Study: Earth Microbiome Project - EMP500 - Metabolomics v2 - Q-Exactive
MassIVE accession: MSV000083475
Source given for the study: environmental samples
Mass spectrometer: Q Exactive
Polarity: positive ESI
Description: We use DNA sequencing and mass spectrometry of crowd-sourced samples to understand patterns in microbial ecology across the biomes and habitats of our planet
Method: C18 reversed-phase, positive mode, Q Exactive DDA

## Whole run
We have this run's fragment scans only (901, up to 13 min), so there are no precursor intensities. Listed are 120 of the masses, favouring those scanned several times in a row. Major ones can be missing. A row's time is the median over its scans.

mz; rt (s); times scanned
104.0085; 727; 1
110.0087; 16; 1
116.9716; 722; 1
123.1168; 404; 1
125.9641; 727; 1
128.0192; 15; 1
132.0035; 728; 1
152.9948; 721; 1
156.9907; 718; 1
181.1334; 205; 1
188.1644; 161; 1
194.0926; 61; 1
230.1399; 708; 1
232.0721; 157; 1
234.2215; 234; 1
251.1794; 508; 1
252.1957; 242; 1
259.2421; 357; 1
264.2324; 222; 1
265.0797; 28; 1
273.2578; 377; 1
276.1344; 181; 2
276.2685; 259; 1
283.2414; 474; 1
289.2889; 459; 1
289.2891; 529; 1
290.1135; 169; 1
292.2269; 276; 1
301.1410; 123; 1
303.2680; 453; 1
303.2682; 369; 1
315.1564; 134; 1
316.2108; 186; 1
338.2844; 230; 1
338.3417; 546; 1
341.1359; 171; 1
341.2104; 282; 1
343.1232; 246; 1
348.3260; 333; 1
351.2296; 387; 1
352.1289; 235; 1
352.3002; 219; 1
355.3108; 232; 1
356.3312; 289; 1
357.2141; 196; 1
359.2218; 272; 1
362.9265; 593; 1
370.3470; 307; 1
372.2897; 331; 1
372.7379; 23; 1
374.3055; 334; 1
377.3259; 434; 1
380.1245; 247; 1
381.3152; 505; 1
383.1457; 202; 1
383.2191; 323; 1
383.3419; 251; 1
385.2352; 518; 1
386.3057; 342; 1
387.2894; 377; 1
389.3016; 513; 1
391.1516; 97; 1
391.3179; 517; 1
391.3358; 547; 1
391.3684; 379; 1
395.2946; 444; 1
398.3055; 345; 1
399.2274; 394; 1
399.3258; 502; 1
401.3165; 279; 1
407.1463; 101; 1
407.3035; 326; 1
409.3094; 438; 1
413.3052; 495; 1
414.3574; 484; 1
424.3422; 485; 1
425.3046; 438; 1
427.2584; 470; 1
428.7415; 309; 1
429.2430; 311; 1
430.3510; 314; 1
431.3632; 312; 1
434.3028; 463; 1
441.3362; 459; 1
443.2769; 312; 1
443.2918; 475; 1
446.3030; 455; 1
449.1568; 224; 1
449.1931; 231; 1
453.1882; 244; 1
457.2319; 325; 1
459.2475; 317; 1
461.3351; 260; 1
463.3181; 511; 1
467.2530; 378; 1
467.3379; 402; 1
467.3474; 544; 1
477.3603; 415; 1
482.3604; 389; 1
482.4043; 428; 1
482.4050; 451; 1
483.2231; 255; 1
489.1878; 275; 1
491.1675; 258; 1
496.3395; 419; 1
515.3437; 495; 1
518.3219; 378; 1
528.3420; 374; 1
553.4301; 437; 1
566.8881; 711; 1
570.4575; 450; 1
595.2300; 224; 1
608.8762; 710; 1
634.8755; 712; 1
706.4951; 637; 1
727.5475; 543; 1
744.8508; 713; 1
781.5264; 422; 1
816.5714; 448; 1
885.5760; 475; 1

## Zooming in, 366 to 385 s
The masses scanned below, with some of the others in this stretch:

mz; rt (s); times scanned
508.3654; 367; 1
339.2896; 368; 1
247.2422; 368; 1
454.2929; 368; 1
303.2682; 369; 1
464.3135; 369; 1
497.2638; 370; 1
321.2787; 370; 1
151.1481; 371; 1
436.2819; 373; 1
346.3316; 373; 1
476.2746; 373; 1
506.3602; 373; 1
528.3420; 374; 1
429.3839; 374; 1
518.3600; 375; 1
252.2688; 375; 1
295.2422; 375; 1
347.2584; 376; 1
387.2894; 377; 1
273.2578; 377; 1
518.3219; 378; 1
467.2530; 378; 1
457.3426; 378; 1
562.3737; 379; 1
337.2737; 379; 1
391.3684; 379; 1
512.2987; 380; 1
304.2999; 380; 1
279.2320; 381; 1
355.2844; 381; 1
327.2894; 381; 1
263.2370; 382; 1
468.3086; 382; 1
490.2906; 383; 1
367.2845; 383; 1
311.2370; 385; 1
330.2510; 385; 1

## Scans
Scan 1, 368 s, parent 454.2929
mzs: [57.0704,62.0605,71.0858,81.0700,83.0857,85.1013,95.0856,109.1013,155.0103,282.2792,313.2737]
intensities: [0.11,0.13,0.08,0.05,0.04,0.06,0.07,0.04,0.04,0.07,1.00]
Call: Level 3: LPE 16:0 | C21H44NO7P | [M+H]+.
Annotated peaks: 57.0704 = C4H9+; 62.0605 = C2H8NO+; 71.0858 = C5H11+; 81.0700 = C6H9+; 85.1013 = C6H13+; 95.0856 = C7H11+; 109.1013 = C8H13+; 282.2792 = C18H36NO+; 313.2737 = C19H37O3+

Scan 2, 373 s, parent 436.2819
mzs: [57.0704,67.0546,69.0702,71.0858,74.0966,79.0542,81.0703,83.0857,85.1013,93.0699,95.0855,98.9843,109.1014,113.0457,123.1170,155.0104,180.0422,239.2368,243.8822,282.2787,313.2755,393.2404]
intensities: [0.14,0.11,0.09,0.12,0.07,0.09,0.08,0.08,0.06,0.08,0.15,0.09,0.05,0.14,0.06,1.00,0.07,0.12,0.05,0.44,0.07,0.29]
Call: Likely the lipid LPE 16:0 (C21H44NO7P, [M+H-H2O]+). Estimated probability 0.72.
Annotated peaks: 57.0704 = C4H9+; 67.0546 = C5H7+; 69.0702 = C5H9+; 71.0858 = C5H11+; 74.0966 = C4H12N+; 79.0542 = C6H7+; 81.0703 = C6H9+; 83.0857 = C6H11+; 85.1013 = C6H13+; 93.0699 = C7H9+; 95.0855 = C7H11+; 98.9843 = H4O4P+; 109.1014 = C8H13+; 123.1170 = C9H15+; 155.0104 = C3H8O5P+; 180.0422 = C5H11NO4P+; 239.2368 = C16H31O+; 282.2787 = C18H36NO+; 393.2404 = C19H38O6P+ loss of C2H5N

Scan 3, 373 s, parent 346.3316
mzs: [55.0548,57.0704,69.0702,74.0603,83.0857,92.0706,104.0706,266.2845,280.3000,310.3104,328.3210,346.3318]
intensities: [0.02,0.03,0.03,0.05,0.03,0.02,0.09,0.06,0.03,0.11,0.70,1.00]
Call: Ion C20H44NO3+, likely [M+H]+ of C20H43NO3; structure open. Estimated probability 0.99.
Annotated peaks: 57.0704 = C4H9+; 69.0702 = C5H9+; 74.0603 = C3H8NO+; 104.0706 = C4H10NO2+; 266.2845 = C18H36N+; 280.3000 = C19H38N+; 310.3104 = C20H40NO+ loss of 2 H2O; 328.3210 = C20H42NO2+ loss of H2O; 346.3318 = C20H44NO3+ precursor

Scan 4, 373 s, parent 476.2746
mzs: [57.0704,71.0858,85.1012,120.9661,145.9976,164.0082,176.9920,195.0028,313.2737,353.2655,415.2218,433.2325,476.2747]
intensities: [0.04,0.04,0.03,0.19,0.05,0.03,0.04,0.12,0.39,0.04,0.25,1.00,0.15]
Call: Appears at about the same time as scan 1, and together they fit one molecule, C21H44NO7P, as [M+H]+ there and [M+Na]+ here. C21H44NO7P, seen as [M+Na]+: LPE 16:0.
Annotated peaks: 57.0704 = C4H9+; 71.0858 = C5H11+; 85.1012 = C6H13+; 145.9976 = C2H6NNaO3P+; 164.0082 = C2H8NNaO4P+; 176.9920 = C3H7NaO5P+; 195.0028 = C3H9NaO6P+; 313.2737 = C19H37O3+; 353.2655 = C19H38NaO4+; 415.2218 = C19H37NaO6P+ loss of C2H7NO; 433.2325 = C19H39NaO7P+ loss of C2H5N; 476.2747 = C21H44NNaO7P+ precursor

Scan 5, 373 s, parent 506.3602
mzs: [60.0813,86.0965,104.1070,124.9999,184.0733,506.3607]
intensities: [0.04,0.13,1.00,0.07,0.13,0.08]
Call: Likely the lipid LPC O-18:2 (C26H52NO6P, [M+H]+). Estimated probability 0.78.
Annotated peaks: 60.0813 = C3H10N+; 86.0965 = C5H12N+; 104.1070 = C5H14NO+; 124.9999 = C2H6O4P+; 184.0733 = C5H15NO4P+; 506.3607 = C26H53NO6P+ precursor

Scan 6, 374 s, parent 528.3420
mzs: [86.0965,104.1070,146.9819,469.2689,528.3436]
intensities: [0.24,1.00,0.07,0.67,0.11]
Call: Elutes with scan 5, and the two masses fit one molecule, C26H52NO6P, as [M+H]+ there and [M+Na]+ here. Likely the lipid LPC O-18:2 (C26H52NO6P, [M+Na]+). Estimated probability 0.83.
Annotated peaks: 86.0965 = C5H12N+; 104.1070 = C5H14NO+; 146.9819 = C2H5NaO4P+; 469.2689 = C23H43NaO6P+ loss of C3H9N; 528.3436 = C26H52NNaO6P+ precursor

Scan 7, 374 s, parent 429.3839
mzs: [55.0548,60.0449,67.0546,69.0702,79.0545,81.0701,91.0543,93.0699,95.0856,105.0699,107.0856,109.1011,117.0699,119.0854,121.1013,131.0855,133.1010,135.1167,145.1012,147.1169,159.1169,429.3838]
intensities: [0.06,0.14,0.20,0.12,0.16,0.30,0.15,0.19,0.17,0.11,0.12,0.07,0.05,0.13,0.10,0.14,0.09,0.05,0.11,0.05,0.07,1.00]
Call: Best ion formula, uncertain: C28H49N2O+. Estimated probability 0.78.
Annotated peaks: 55.0548 = C4H7+; 60.0449 = C2H6NO+; 67.0546 = C5H7+; 69.0702 = C5H9+; 79.0545 = C6H7+; 81.0701 = C6H9+; 91.0543 = C7H7+; 93.0699 = C7H9+; 95.0856 = C7H11+; 105.0699 = C8H9+; 107.0856 = C8H11+; 109.1011 = C8H13+; 117.0699 = C9H9+; 119.0854 = C9H11+; 131.0855 = C10H11+; 133.1010 = C10H13+; 135.1167 = C10H15+; 145.1012 = C11H13+; 147.1169 = C11H15+; 159.1169 = C12H15+; 429.3838 = C28H49N2O+ precursor

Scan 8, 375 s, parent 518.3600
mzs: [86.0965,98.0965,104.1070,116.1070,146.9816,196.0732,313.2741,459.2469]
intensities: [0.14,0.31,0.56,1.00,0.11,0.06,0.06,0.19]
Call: Best ion formula, uncertain: C27H53NO6P+. This spectrum alone may not be enough to confirm it. Estimated probability 0.54.
Annotated peaks: 86.0965 = C5H12N+; 98.0965 = C6H12N+; 104.1070 = C5H14NO+; 116.1070 = C6H14NO+; 196.0732 = C6H15NO4P+; 313.2741 = C19H37O3+

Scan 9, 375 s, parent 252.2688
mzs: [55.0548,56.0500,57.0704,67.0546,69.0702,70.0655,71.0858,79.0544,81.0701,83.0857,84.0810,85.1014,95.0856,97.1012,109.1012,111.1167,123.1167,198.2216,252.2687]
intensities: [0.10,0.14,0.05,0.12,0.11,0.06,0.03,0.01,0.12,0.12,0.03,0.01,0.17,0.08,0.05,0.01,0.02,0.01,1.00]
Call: Composition C17H34N+; not identified further. Estimated probability 0.99.
Annotated peaks: 55.0548 = C4H7+; 56.0500 = C3H6N+; 57.0704 = C4H9+; 67.0546 = C5H7+; 69.0702 = C5H9+; 70.0655 = C4H8N+; 71.0858 = C5H11+; 79.0544 = C6H7+; 81.0701 = C6H9+; 83.0857 = C6H11+; 84.0810 = C5H10N+; 85.1014 = C6H13+; 95.0856 = C7H11+; 97.1012 = C7H13+; 109.1012 = C8H13+; 111.1167 = C8H15+; 123.1167 = C9H15+; 198.2216 = C13H28N+ loss of C4H6; 252.2687 = C17H34N+ precursor

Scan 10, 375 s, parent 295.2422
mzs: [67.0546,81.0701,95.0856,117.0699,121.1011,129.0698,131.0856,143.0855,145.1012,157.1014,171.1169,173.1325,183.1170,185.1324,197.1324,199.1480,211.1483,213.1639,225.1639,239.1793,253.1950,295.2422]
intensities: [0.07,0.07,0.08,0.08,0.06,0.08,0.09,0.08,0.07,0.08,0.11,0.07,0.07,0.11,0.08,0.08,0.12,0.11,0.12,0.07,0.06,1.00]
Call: Composition C22H31+; not identified further. Estimated probability 0.92.
Annotated peaks: 67.0546 = C5H7+; 81.0701 = C6H9+; 95.0856 = C7H11+; 117.0699 = C9H9+; 129.0698 = C10H9+; 131.0856 = C10H11+; 143.0855 = C11H11+; 145.1012 = C11H13+; 157.1014 = C12H13+; 171.1169 = C13H15+; 173.1325 = C13H17+; 183.1170 = C14H15+; 185.1324 = C14H17+; 197.1324 = C15H17+ loss of C7H14; 199.1480 = C15H19+ loss of C7H12; 211.1483 = C16H19+ loss of C6H12; 213.1639 = C16H21+ loss of C6H10; 225.1639 = C17H21+ loss of C5H10; 239.1793 = C18H23+ loss of C4H8; 253.1950 = C19H25+ loss of C3H6; 295.2422 = C22H31+ precursor

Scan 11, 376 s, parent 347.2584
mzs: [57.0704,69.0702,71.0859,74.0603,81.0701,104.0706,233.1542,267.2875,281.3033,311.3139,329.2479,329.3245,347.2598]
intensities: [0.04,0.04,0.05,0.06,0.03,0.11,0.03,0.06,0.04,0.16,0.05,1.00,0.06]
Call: Composition C22H35O3+; not identified further. A better scan would help confirm this.

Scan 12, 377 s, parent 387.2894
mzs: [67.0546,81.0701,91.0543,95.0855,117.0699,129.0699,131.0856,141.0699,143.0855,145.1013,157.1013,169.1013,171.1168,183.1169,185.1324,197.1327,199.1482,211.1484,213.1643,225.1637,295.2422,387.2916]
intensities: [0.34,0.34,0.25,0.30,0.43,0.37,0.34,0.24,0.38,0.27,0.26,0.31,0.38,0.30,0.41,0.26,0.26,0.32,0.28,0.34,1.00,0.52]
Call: Composition C25H39O3+; not identified further. Estimated probability 1.00. Likely class: Glycerolipids.
Annotated peaks: 67.0546 = C5H7+; 81.0701 = C6H9+; 91.0543 = C7H7+; 95.0855 = C7H11+; 117.0699 = C9H9+; 129.0699 = C10H9+; 131.0856 = C10H11+; 141.0699 = C11H9+; 143.0855 = C11H11+; 145.1013 = C11H13+; 157.1013 = C12H13+; 169.1013 = C13H13+; 171.1168 = C13H15+; 183.1169 = C14H15+; 185.1324 = C14H17+; 197.1327 = C15H17+; 199.1482 = C15H19+; 211.1484 = C16H19+; 213.1643 = C16H21+; 225.1637 = C17H21+; 295.2422 = C22H31+ loss of C3H8O3; 387.2916 = C25H39O3+ precursor

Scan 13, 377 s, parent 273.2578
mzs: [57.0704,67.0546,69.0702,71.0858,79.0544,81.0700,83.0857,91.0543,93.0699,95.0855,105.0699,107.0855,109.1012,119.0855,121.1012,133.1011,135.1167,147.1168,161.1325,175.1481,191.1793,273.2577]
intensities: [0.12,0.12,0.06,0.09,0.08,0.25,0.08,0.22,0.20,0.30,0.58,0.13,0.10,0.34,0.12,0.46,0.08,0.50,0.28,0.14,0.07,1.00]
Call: Composition C20H33+; not identified further. Estimated probability 1.00.
Annotated peaks: 57.0704 = C4H9+; 67.0546 = C5H7+; 69.0702 = C5H9+; 71.0858 = C5H11+; 79.0544 = C6H7+; 81.0700 = C6H9+; 83.0857 = C6H11+; 91.0543 = C7H7+; 93.0699 = C7H9+; 95.0855 = C7H11+; 105.0699 = C8H9+; 107.0855 = C8H11+; 109.1012 = C8H13+; 119.0855 = C9H11+; 133.1011 = C10H13+; 135.1167 = C10H15+; 147.1168 = C11H15+; 161.1325 = C12H17+; 175.1481 = C13H19+ loss of C7H14; 191.1793 = C14H23+ loss of C6H10; 273.2577 = C20H33+ precursor

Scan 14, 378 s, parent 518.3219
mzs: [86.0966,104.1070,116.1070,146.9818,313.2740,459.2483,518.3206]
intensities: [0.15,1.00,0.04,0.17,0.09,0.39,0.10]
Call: LPC 16:0, C24H50NO7P, [M+Na]+ (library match). The spectrum gives chain length, not branching or attachment site.
Annotated peaks: 86.0966 = C5H12N+; 104.1070 = C5H14NO+; 146.9818 = C2H5NaO4P+; 313.2740 = C19H37O3+; 459.2483 = C21H41NaO7P+ loss of C3H9N; 518.3206 = C24H50NNaO7P+ precursor

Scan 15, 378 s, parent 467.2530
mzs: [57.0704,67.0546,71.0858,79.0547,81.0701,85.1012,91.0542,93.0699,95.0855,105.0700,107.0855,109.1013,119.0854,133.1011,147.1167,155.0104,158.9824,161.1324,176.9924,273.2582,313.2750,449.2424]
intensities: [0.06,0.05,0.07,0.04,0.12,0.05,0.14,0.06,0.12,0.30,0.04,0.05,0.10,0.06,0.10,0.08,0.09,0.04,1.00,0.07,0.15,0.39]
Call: Ranked ion formulas (unconfirmed): C23H41NaO6P+ 0.35. Precursor loses H2O to 449.2424. Small ions: 147.1167 C11H15+, 133.1011 C10H13+, 119.0854 C9H11+, 109.1013 C8H13+, 105.0700 C8H9+, 95.0855 C7H11+, 93.0699 C7H9+, 91.0542 C7H7+, 81.0701 C6H9+, 71.0858 C5H11+, 67.0546 C5H7+.

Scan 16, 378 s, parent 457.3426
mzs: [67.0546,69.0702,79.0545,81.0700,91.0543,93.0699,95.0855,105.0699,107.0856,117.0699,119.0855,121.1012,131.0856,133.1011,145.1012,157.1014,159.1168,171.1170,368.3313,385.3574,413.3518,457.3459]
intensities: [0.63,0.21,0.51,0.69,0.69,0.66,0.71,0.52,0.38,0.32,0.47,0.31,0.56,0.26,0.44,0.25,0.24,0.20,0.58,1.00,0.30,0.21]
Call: Best ion formula, uncertain: C28H45N2O3+. Estimated probability 0.53.
Annotated peaks: 67.0546 = C5H7+; 69.0702 = C5H9+; 79.0545 = C6H7+; 81.0700 = C6H9+; 91.0543 = C7H7+; 93.0699 = C7H9+; 95.0855 = C7H11+; 105.0699 = C8H9+; 107.0856 = C8H11+; 117.0699 = C9H9+; 119.0855 = C9H11+; 131.0856 = C10H11+; 133.1011 = C10H13+; 145.1012 = C11H13+; 157.1014 = C12H13+; 159.1168 = C12H15+; 171.1170 = C13H15+; 368.3313 = C26H42N+ loss of C2H3NO3; 385.3574 = C26H45N2+ loss of C2O3; 413.3518 = C27H45N2O+ loss of CO2; 457.3459 = C28H45N2O3+ precursor

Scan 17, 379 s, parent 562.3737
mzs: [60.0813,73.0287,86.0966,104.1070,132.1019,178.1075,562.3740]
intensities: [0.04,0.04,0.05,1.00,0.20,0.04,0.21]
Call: Tentatively LDGCC 22:6, CCC=CCC=CCC=CCC=CCC=CCC=CCCC(=O)OCC(O)COC(OCC[N+](C)(C)C)C(=O)[O-] or a related isomer (C32H51NO7, [M+H]+). Estimated probability 0.66.
Annotated peaks: 60.0813 = C3H10N+; 73.0287 = C3H5O2+; 86.0966 = C5H12N+; 104.1070 = C5H14NO+; 132.1019 = C6H14NO2+; 178.1075 = C7H16NO4+; 562.3740 = C32H52NO7+ precursor

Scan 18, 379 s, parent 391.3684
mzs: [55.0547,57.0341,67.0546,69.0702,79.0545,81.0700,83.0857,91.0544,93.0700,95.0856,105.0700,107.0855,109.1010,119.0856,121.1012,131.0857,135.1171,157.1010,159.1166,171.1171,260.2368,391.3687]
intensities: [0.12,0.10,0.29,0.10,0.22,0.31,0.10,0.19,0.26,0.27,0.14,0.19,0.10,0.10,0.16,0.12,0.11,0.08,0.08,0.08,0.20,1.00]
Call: Best ion formula, uncertain: C25H47N2O+. Estimated probability 0.53.
Annotated peaks: 55.0547 = C4H7+; 57.0341 = C3H5O+; 67.0546 = C5H7+; 69.0702 = C5H9+; 79.0545 = C6H7+; 81.0700 = C6H9+; 83.0857 = C6H11+; 91.0544 = C7H7+; 93.0700 = C7H9+; 95.0856 = C7H11+; 105.0700 = C8H9+; 107.0855 = C8H11+; 109.1010 = C8H13+; 119.0856 = C9H11+; 131.0857 = C10H11+; 135.1171 = C10H15+; 157.1010 = C12H13+; 159.1166 = C12H15+; 171.1171 = C13H15+; 260.2368 = C18H30N+; 391.3687 = C25H47N2O+ precursor

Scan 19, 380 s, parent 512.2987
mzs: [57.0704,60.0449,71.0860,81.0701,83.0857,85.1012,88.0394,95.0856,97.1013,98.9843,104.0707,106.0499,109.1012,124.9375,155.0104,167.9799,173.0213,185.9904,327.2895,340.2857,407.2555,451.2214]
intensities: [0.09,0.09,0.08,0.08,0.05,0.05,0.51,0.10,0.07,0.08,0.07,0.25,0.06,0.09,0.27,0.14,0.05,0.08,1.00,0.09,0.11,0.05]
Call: Tentatively the lipid LPS 17:0 (C23H46NO9P, [M+H]+). Estimated probability 0.57.
Annotated peaks: 57.0704 = C4H9+; 60.0449 = C2H6NO+; 71.0860 = C5H11+; 81.0701 = C6H9+; 83.0857 = C6H11+; 85.1012 = C6H13+; 88.0394 = C3H6NO2+; 95.0856 = C7H11+; 97.1013 = C7H13+; 98.9843 = H4O4P+; 104.0707 = C4H10NO2+; 106.0499 = C3H8NO3+; 109.1012 = C8H13+; 155.0104 = C3H8O5P+; 173.0213 = C3H10O6P+; 327.2895 = C20H39O3+; 340.2857 = C20H38NO3+; 407.2555 = C20H40O6P+

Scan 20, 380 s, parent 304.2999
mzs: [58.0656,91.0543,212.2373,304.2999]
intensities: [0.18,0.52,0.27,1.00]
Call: [M]+ of C21H38N: Benzododecinium, CCCCCCCCCCCC[N+](C)(C)Cc1ccccc1, or an isomer much like it. Estimated probability 0.97. Likely class: Benzene and substituted derivatives.
Annotated peaks: 58.0656 = C3H8N+; 91.0543 = C7H7+; 212.2373 = C14H30N+ loss of C7H8; 304.2999 = C21H38N+ precursor

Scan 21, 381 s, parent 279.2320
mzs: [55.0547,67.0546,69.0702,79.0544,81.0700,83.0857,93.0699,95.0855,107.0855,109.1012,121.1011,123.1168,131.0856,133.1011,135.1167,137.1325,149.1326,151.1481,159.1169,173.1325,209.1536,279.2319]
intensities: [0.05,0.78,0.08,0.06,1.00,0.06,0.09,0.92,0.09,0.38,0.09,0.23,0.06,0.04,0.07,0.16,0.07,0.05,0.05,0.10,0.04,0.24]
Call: Composition C18H31O2+; not identified further. Estimated probability 1.00. Likely class: Fatty Acyls.
Annotated peaks: 55.0547 = C4H7+; 67.0546 = C5H7+; 69.0702 = C5H9+; 79.0544 = C6H7+; 81.0700 = C6H9+; 83.0857 = C6H11+; 93.0699 = C7H9+; 95.0855 = C7H11+; 107.0855 = C8H11+; 109.1012 = C8H13+; 123.1168 = C9H15+; 131.0856 = C10H11+; 133.1011 = C10H13+; 135.1167 = C10H15+; 137.1325 = C10H17+; 149.1326 = C11H17+; 151.1481 = C11H19+; 279.2319 = C18H31O2+ precursor

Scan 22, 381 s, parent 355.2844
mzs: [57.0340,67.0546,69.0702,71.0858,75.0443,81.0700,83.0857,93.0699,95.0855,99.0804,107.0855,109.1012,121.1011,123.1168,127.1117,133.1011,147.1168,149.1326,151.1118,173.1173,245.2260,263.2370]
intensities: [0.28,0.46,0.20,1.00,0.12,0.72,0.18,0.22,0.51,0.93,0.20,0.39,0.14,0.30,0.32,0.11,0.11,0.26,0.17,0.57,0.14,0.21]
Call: Tentatively the lipid MG 18:2 (C21H38O4, [M+H]+). Estimated probability 0.57.
Annotated peaks: 57.0340 = C3H5O+; 67.0546 = C5H7+; 69.0702 = C5H9+; 71.0858 = C5H11+; 75.0443 = C3H7O2+; 81.0700 = C6H9+; 83.0857 = C6H11+; 93.0699 = C7H9+; 95.0855 = C7H11+; 99.0804 = C6H11O+; 107.0855 = C8H11+; 109.1012 = C8H13+; 123.1168 = C9H15+; 127.1117 = C8H15O+; 133.1011 = C10H13+; 147.1168 = C11H15+; 149.1326 = C11H17+; 151.1118 = C10H15O+; 173.1173 = C9H17O3+; 245.2260 = C18H29+; 263.2370 = C18H31O+ loss of C3H8O3

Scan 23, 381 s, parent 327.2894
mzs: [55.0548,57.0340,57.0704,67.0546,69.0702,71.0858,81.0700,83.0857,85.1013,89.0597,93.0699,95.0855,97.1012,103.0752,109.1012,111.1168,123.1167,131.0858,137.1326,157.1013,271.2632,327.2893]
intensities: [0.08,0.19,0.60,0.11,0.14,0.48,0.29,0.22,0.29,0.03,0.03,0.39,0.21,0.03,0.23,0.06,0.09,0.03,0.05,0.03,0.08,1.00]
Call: Tentatively the lipid MG 17:0 (C20H40O4, [M+H-H2O]+). Estimated probability 0.58.
Annotated peaks: 55.0548 = C4H7+; 57.0340 = C3H5O+; 57.0704 = C4H9+; 67.0546 = C5H7+; 69.0702 = C5H9+; 71.0858 = C5H11+; 81.0700 = C6H9+; 83.0857 = C6H11+; 85.1013 = C6H13+; 93.0699 = C7H9+; 95.0855 = C7H11+; 97.1012 = C7H13+; 103.0752 = C5H11O2+; 109.1012 = C8H13+; 111.1168 = C8H15+; 123.1167 = C9H15+; 131.0858 = C10H11+; 137.1326 = C10H17+; 271.2632 = C17H35O2+ loss of C3H4O; 327.2893 = C20H39O3+ precursor

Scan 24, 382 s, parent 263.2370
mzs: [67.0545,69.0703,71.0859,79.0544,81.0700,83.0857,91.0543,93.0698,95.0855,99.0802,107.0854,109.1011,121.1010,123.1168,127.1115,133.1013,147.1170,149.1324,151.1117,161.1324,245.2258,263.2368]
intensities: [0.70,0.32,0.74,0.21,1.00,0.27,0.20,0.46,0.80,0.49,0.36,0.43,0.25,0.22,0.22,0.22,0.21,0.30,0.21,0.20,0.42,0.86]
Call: Composition C18H31O+; not identified further. Estimated probability 1.00.
Annotated peaks: 67.0545 = C5H7+; 69.0703 = C5H9+; 71.0859 = C5H11+; 79.0544 = C6H7+; 81.0700 = C6H9+; 83.0857 = C6H11+; 91.0543 = C7H7+; 93.0698 = C7H9+; 95.0855 = C7H11+; 99.0802 = C6H11O+; 107.0854 = C8H11+; 109.1011 = C8H13+; 123.1168 = C9H15+; 127.1115 = C8H15O+; 133.1013 = C10H13+; 147.1170 = C11H15+; 149.1324 = C11H17+; 151.1117 = C10H15O+; 161.1324 = C12H17+; 245.2258 = C18H29+ loss of H2O; 263.2368 = C18H31O+ precursor

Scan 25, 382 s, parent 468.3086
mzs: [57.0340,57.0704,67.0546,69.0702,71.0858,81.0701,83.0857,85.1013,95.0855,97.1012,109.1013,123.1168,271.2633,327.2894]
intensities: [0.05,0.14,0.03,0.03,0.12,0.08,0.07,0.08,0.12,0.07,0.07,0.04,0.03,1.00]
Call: LPE 17:0, C22H46NO7P, [M+H]+; lysophosphatidylethanolamine by its class-specific fragments.
Annotated peaks: 57.0340 = C3H5O+; 57.0704 = C4H9+; 71.0858 = C5H11+; 81.0701 = C6H9+; 83.0857 = C6H11+; 85.1013 = C6H13+; 95.0855 = C7H11+; 97.1012 = C7H13+; 109.1013 = C8H13+; 327.2894 = C20H39O3+

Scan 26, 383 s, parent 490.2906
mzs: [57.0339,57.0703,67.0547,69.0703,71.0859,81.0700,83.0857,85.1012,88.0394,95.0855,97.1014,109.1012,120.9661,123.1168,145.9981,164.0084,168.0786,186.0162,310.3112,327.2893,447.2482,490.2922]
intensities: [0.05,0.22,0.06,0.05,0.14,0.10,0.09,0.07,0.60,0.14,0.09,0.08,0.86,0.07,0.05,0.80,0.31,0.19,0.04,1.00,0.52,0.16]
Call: Elutes with scan 25, and together they fit one molecule, C22H46NO7P, as [M+H]+ there and [M+Na]+ here. So this ion is probably C22H46NNaO7P+.
Annotated peaks: 57.0339 = C3H5O+; 57.0703 = C4H9+; 67.0547 = C5H7+; 69.0703 = C5H9+; 71.0859 = C5H11+; 81.0700 = C6H9+; 83.0857 = C6H11+; 85.1012 = C6H13+; 88.0394 = C3H6NO2+; 95.0855 = C7H11+; 97.1014 = C7H13+; 109.1012 = C8H13+; 123.1168 = C9H15+; 145.9981 = C2H6NNaO3P+; 164.0084 = C2H8NNaO4P+; 310.3112 = C20H40NO+; 327.2893 = C20H39O3+; 447.2482 = C20H41NaO7P+ loss of C2H5N; 490.2922 = C22H46NNaO7P+ precursor

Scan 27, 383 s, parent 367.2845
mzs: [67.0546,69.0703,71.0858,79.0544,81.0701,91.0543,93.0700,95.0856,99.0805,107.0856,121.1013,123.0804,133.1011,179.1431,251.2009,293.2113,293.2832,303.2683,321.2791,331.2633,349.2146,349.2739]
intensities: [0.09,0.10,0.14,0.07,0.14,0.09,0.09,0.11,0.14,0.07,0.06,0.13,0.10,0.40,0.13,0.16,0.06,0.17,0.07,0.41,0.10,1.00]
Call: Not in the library, but it fragments like FA 18:2;O offset by +70.0419 = +C4H6O. (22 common, 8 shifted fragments) Formula C22H38O4, [M+H]+. The link is tentative.
Annotated peaks: 79.0544 = C6H7+; 81.0701 = C6H9+; 93.0700 = C7H9+; 95.0856 = C7H11+; 99.0805 = C6H11O+; 107.0856 = C8H11+; 133.1011 = C10H13+; 179.1431 = C12H19O+; 251.2009 = C16H27O2+; 293.2113 = C18H29O3+ loss of C4H10O; 303.2683 = C21H35O+ loss of CH2O2 + H2O; 321.2791 = C21H37O2+ loss of CH2O2; 331.2633 = C22H35O2+ loss of 2 H2O; 349.2739 = C22H37O3+ loss of H2O

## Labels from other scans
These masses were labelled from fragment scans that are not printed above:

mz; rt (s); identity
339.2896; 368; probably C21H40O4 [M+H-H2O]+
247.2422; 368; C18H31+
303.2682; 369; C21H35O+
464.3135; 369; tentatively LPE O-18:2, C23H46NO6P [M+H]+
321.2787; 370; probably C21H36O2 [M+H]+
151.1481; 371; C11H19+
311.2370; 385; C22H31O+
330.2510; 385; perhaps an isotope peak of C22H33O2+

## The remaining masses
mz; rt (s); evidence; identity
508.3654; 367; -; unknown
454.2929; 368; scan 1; LPE 16:0, C21H44NO7P [M+H]+
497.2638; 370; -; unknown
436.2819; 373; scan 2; likely LPE 16:0, C21H44NO7P [M+H-H2O]+
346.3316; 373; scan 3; probably C20H43NO3 [M+H]+
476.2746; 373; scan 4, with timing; probably [M+Na]+ of the molecule that gives 454.2929 (LPE 16:0)
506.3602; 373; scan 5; likely LPC O-18:2, C26H52NO6P [M+H]+
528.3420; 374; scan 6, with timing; probably [M+Na]+ of the molecule that gives 506.3602 (likely LPC O-18:2)
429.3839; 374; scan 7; tentatively C28H49N2O+
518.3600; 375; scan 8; tentatively C27H53NO6P+
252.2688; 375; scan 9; C17H34N+
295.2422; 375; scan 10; C22H31+
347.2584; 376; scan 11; probably C22H35O3+
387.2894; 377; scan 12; C25H39O3+
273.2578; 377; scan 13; C20H33+
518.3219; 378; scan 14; putatively LPC 16:0, C24H50NO7P [M+Na]+
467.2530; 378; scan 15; unknown
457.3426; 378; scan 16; tentatively C28H45N2O3+
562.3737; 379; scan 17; tentatively LDGCC 22:6 or an isomer, C32H51NO7 [M+H]+
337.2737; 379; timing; probably [M+H-H2O]+ of the molecule that gives 355.2844 (tentatively MG 18:2)
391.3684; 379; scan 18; tentatively C25H47N2O+
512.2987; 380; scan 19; tentatively LPS 17:0, C23H46NO9P [M+H]+
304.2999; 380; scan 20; Benzododecinium or an isomer, C21H38N [M]+, usually a lab contaminant
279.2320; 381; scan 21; C18H31O2+
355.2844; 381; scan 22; tentatively MG 18:2, C21H38O4 [M+H]+
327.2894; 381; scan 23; tentatively MG 17:0, C20H40O4 [M+H-H2O]+
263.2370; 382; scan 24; C18H31O+
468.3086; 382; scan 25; LPE 17:0, C22H46NO7P [M+H]+
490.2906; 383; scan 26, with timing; probably [M+Na]+ of the molecule that gives 468.3086 (LPE 17:0)
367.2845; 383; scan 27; probably C22H38O4 [M+H]+

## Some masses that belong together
- At 368 s, 2 masses probably come from one molecule, LPE 16:0 (C21H44NO7P): 454.2929 [M+H]+ and 476.2746 [M+Na]+.
- At 373 s, 2 masses probably come from one molecule, likely LPC O-18:2 (C26H52NO6P): 506.3602 [M+H]+ and 528.3420 [M+Na]+.
- At 381 s, 2 masses probably come from one molecule, tentatively MG 18:2 (C21H38O4): 355.2844 [M+H]+ and 337.2737 [M+H-H2O]+.
- At 382 s, 2 masses probably come from one molecule, LPE 17:0 (C22H46NO7P): 468.3086 [M+H]+ and 490.2906 [M+Na]+.